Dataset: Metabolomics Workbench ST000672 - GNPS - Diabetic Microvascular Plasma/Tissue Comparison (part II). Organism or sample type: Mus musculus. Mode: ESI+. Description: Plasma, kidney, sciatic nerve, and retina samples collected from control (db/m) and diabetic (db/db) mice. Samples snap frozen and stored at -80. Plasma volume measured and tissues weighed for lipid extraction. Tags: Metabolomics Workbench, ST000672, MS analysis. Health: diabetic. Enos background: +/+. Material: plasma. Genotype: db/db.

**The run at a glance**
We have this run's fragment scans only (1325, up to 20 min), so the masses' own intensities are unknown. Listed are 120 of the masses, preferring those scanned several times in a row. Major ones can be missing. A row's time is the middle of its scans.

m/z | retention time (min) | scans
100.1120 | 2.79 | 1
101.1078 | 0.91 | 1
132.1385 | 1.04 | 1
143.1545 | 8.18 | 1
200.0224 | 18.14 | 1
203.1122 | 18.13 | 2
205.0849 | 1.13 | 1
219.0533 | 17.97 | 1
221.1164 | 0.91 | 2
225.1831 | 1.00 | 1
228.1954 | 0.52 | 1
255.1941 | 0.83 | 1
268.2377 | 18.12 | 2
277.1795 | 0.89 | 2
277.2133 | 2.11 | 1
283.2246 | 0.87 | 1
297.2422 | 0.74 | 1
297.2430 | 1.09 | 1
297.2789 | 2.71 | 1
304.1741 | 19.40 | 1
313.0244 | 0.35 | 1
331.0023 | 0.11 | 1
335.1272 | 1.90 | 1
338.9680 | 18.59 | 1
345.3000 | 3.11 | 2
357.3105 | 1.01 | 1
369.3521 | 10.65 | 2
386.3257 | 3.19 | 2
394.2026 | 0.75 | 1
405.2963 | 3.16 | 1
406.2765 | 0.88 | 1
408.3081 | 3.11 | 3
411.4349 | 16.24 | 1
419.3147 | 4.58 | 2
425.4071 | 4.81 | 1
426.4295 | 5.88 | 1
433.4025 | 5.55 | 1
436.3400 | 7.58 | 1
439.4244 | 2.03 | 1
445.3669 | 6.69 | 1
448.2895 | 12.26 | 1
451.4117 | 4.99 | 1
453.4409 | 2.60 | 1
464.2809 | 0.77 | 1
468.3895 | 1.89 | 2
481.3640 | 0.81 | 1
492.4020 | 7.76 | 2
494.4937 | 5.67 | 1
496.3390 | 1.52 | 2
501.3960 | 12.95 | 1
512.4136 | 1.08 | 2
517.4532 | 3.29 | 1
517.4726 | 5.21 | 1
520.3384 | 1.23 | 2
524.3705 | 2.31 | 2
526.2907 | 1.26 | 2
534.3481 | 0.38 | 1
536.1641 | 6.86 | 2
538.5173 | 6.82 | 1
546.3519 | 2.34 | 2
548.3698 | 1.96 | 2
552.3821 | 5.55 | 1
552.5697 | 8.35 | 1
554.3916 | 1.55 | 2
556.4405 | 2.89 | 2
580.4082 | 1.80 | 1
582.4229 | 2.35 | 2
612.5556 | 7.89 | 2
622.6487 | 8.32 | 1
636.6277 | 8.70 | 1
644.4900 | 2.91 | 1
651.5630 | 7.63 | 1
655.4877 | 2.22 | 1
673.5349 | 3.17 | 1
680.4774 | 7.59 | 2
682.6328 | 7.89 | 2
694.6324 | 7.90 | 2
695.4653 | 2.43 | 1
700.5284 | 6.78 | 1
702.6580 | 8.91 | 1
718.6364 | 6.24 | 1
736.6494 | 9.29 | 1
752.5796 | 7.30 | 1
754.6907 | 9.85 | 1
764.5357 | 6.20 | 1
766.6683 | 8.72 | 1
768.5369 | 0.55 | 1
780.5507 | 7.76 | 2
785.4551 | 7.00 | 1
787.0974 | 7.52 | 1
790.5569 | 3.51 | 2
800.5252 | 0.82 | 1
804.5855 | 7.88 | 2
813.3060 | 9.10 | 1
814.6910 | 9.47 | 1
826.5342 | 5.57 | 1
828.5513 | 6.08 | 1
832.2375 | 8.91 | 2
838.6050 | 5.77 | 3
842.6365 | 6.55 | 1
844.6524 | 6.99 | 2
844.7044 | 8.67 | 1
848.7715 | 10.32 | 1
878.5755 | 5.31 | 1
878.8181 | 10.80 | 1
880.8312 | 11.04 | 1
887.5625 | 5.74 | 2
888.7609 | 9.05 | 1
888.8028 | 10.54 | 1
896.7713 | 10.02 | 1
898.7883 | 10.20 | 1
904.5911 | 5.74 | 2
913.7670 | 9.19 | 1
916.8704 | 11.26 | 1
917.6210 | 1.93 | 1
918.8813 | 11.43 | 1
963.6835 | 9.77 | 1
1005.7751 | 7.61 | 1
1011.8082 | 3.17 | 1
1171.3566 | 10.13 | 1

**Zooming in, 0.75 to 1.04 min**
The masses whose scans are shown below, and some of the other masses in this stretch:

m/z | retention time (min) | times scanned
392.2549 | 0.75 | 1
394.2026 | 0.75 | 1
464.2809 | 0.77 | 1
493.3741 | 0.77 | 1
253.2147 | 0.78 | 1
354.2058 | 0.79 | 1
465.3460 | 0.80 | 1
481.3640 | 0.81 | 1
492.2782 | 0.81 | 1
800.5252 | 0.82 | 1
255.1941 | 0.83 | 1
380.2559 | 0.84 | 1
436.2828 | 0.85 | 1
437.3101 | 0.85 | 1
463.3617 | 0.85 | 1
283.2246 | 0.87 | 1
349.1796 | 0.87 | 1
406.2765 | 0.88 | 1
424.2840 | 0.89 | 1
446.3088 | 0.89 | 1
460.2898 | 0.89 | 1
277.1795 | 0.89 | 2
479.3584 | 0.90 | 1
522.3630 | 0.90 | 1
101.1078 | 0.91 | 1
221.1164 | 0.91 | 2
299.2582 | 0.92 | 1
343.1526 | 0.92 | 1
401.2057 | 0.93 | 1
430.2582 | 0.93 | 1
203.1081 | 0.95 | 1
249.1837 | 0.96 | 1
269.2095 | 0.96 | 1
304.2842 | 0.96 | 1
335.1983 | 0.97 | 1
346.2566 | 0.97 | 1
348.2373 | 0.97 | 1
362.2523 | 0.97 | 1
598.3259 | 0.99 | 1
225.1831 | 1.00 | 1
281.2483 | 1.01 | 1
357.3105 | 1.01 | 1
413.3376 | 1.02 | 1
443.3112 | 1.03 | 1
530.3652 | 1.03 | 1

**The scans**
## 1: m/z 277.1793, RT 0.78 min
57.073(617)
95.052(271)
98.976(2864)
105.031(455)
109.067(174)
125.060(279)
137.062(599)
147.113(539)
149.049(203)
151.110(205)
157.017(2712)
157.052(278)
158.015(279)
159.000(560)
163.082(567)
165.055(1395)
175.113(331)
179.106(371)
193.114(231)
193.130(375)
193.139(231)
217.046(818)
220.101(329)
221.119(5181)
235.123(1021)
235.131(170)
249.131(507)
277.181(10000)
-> Best ion formula, uncertain: C17H25O3+.

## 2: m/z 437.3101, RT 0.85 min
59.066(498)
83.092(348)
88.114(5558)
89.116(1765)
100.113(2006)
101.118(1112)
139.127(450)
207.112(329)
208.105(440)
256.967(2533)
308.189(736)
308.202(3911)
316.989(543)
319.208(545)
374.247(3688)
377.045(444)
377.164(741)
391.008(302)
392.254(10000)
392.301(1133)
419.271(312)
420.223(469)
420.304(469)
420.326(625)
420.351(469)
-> Losses from the precursor: C2H7N to 392.254. Fragments with one fitting formula: 100.113 C6H14N+.

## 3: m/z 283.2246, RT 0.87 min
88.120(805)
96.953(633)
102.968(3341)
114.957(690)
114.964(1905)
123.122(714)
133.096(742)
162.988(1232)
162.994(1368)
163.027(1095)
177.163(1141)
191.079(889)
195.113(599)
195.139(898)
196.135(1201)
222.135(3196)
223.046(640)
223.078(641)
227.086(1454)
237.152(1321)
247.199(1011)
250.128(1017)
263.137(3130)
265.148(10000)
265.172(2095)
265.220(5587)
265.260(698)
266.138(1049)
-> Best ion formula, uncertain: C17H31O3+. A better scan would help confirm this. Some main peaks are unassigned, so the spectrum may be mixed.

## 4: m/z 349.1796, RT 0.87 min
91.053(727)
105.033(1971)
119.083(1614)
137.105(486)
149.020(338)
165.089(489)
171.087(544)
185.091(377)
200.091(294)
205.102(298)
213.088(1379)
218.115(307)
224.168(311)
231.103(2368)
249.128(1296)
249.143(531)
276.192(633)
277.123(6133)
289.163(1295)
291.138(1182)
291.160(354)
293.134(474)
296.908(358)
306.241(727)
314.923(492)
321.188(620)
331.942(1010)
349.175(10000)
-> Ranked ion formulas (unconfirmed): C18H30NaO3S+, score 0.14. Losses from the precursor: CO to 321.188.

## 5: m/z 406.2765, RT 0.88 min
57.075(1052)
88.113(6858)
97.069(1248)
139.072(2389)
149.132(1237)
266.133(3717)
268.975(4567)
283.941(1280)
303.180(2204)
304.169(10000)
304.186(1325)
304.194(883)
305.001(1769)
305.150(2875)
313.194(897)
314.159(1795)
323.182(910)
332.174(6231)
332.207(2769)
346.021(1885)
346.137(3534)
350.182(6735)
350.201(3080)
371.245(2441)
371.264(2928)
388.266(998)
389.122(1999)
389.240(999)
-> Fragments with one fitting formula: 88.113 C5H14N+.

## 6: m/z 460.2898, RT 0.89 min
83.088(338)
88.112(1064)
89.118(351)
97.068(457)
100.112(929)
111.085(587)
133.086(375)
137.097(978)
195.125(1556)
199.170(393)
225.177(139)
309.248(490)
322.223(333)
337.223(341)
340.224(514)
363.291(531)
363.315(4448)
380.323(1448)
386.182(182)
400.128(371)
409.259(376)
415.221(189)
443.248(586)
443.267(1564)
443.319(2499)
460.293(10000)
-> Best ion formula, uncertain: C20H46NO8S+. A better scan would help confirm this.

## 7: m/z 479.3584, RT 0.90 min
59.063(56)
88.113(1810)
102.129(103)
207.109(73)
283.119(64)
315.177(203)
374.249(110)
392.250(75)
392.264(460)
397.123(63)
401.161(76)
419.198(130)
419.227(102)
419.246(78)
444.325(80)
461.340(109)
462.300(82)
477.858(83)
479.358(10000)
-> Fragments with one fitting formula: 102.129 C6H16N+, 88.113 C5H14N+.

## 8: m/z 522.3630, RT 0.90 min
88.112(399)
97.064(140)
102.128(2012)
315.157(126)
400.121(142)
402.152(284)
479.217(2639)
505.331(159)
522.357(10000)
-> Fragments with one fitting formula: 102.128 C6H16N+, 88.112 C5H14N+.

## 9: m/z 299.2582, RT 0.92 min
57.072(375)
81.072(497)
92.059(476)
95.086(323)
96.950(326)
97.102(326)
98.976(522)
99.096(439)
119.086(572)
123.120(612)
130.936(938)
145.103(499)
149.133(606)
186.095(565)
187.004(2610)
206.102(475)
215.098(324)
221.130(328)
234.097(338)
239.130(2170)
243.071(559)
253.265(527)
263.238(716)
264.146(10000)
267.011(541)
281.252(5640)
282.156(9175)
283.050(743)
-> The ion is C18H35O3+. A better scan would help confirm this. Some main peaks are unassigned, so the spectrum may be mixed.

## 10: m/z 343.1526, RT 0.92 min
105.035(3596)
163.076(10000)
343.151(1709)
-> [M+H]+ of C20H22O5; best candidate, uncertain: Di(propylene glycol) dibenzoate, CC(COCC(C)OC(=O)c1ccccc1)OC(=O)c1ccccc1. Confidence 0.68. Likely class: Benzene and substituted derivatives.
Fragment ions: 105.035: C7H5O+; 163.076: C10H11O2+ (loss of C10H12O3); 343.151: precursor
Candidates for C20H22O5 [M+H]+, with the chance of each: Di(propylene glycol) dibenzoate, CC(COCC(C)OC(=O)c1ccccc1)OC(=O)c1ccccc1 (0.68); 2-(2-benzoyloxypropoxy)propyl benzoate, CC(COC(=O)c1ccccc1)OCC(C)OC(=O)c1ccccc1 (0.09); 3-(3-benzoyloxypropoxy)propyl benzoate, O=C(OCCCOCCCOC(=O)c1ccccc1)c1ccccc1 (0.08); 2-(1-benzoyloxypropan-2-yloxy)propyl benzoate, CC(COC(=O)c1ccccc1)OC(C)COC(=O)c1ccccc1 (0.08); something else (0.07)

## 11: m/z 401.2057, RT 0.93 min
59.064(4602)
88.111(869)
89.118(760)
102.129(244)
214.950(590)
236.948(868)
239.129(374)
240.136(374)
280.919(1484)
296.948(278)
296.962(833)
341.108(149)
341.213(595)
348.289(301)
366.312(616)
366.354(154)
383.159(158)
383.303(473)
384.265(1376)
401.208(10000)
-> Fragments with one fitting formula: 102.129 C6H16N+, 88.111 C5H14N+.

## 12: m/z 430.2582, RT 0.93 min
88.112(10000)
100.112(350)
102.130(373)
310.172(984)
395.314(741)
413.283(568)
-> Ranked ion formulas (unconfirmed): C25H36NO5+, score 0.33. Fragments with one fitting formula: 88.112 C5H14N+.

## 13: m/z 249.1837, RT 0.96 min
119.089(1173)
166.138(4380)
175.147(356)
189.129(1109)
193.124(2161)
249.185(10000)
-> Best ion formula, uncertain: C14H26NaO2+. Another ion of the same compound would help confirm this.

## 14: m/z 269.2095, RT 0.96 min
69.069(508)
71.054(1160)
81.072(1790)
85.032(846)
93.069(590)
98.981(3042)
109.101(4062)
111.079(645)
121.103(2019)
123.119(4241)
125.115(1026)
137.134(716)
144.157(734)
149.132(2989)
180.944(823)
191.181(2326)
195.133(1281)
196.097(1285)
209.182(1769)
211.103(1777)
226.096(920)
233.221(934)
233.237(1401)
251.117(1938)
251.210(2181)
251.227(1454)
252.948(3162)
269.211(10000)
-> Fragments with one fitting formula: 69.069 C5H9+.

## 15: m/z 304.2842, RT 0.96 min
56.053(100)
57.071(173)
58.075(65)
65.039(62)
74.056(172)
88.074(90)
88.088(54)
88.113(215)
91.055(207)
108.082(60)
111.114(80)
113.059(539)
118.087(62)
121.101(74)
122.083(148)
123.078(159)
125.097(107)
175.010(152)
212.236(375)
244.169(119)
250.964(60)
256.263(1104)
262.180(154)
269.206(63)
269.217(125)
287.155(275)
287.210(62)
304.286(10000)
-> Best ion formula, uncertain: C17H38NO3+. Confidence 0.54.
Fragment ions: 57.071: C4H9+; 65.039: C5H5+; 88.113: C5H14N+; 91.055: C7H7+; 108.082: C7H10N+; 113.059: C6H9O2+; 118.087: C5H12NO2+ (loss of C12H26O); 121.101: C9H13+; 125.097: C8H13O+; 212.236: C14H30N+ (loss of C3H8O3); 256.263: C16H34NO+ (loss of CH4O2); 304.286: precursor

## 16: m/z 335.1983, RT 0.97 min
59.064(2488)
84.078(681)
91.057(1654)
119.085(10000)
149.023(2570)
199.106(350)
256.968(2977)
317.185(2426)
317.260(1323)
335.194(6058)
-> Ranked ion formulas (unconfirmed): C16H32O5P+, score 0.82; C15H31N2O4S+, score 0.11. The first would be C16H31O5P as [M+H]+. Under C16H32O5P+: assigned ions: 317.185 C16H30O4P+, 119.085 C9H11+.

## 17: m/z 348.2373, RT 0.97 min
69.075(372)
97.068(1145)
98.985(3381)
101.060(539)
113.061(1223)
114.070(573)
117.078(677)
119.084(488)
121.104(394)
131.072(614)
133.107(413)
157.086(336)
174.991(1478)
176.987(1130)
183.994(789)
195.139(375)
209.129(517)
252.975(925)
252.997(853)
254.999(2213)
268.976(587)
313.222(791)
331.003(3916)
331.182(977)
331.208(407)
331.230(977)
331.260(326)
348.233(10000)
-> Fragments with one fitting formula: 113.061 C6H9O2+.

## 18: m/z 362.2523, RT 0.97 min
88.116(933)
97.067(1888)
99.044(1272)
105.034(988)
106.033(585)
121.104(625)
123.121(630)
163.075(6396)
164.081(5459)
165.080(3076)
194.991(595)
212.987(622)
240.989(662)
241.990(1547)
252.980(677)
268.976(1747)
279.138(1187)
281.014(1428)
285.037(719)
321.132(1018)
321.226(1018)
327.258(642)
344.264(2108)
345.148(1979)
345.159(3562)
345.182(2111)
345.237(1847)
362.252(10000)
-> Best ion formula, uncertain: C18H36NO6+. The call may need more than this one scan.

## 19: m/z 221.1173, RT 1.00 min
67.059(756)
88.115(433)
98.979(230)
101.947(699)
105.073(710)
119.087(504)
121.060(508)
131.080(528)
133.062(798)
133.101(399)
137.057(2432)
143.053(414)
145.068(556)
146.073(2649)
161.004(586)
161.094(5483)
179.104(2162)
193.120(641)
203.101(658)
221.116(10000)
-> Best ion formula, uncertain: C13H17O3+. A better scan would help confirm this.

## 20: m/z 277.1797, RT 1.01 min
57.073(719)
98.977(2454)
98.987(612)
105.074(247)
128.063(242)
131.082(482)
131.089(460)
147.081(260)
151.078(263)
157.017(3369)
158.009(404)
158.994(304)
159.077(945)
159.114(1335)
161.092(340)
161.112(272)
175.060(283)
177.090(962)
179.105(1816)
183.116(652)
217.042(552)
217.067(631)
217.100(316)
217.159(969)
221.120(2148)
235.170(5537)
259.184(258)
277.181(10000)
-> Losses from the precursor: C2H2O to 235.170, C4H8 to 221.120, C2H4O2 to 217.159.

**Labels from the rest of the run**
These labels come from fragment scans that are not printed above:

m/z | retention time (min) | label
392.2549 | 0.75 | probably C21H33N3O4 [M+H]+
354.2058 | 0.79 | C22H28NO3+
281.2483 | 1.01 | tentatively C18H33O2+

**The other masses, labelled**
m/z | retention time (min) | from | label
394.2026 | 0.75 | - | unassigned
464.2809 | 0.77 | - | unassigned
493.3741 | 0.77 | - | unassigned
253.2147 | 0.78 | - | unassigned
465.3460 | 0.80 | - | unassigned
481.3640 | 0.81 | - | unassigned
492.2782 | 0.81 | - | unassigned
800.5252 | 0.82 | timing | probably [2M+NH4]+ of the molecule that gives 392.2549 (C21H33N3O4)
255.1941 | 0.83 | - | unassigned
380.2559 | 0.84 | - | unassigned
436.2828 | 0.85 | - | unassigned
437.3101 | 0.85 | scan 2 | unassigned
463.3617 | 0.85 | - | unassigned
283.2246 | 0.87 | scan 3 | tentatively C17H31O3+ (the spectrum may be mixed)
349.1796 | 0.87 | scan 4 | unassigned
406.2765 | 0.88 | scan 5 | unassigned
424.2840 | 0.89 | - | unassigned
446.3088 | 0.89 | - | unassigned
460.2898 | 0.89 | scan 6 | tentatively C20H46NO8S+
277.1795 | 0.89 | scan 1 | tentatively C17H25O3+
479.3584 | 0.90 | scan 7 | unassigned
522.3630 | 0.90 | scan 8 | unassigned
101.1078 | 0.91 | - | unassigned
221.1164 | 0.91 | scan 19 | tentatively C13H17O3+
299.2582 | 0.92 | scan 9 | probably C18H35O3+ (the spectrum may be mixed)
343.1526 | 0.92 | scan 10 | tentatively Di(propylene glycol) dibenzoate, C20H22O5 [M+H]+, usually a lab contaminant
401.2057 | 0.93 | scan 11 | unassigned
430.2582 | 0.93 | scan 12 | unassigned
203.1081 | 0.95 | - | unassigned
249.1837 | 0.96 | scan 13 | tentatively C14H26NaO2+
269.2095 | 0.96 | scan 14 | unassigned
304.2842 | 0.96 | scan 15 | tentatively C17H38NO3+
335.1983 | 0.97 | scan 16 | unassigned
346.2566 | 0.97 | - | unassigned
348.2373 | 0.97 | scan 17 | unassigned
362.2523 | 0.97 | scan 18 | tentatively C18H36NO6+
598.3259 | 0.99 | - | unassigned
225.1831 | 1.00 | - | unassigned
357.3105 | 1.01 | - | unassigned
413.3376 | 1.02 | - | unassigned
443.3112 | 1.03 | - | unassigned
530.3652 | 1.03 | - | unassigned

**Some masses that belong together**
- At 0.75 min, 2 masses probably come from one molecule, C21H33N3O4: 392.2549 [M+H]+ and 800.5252 [2M+NH4]+.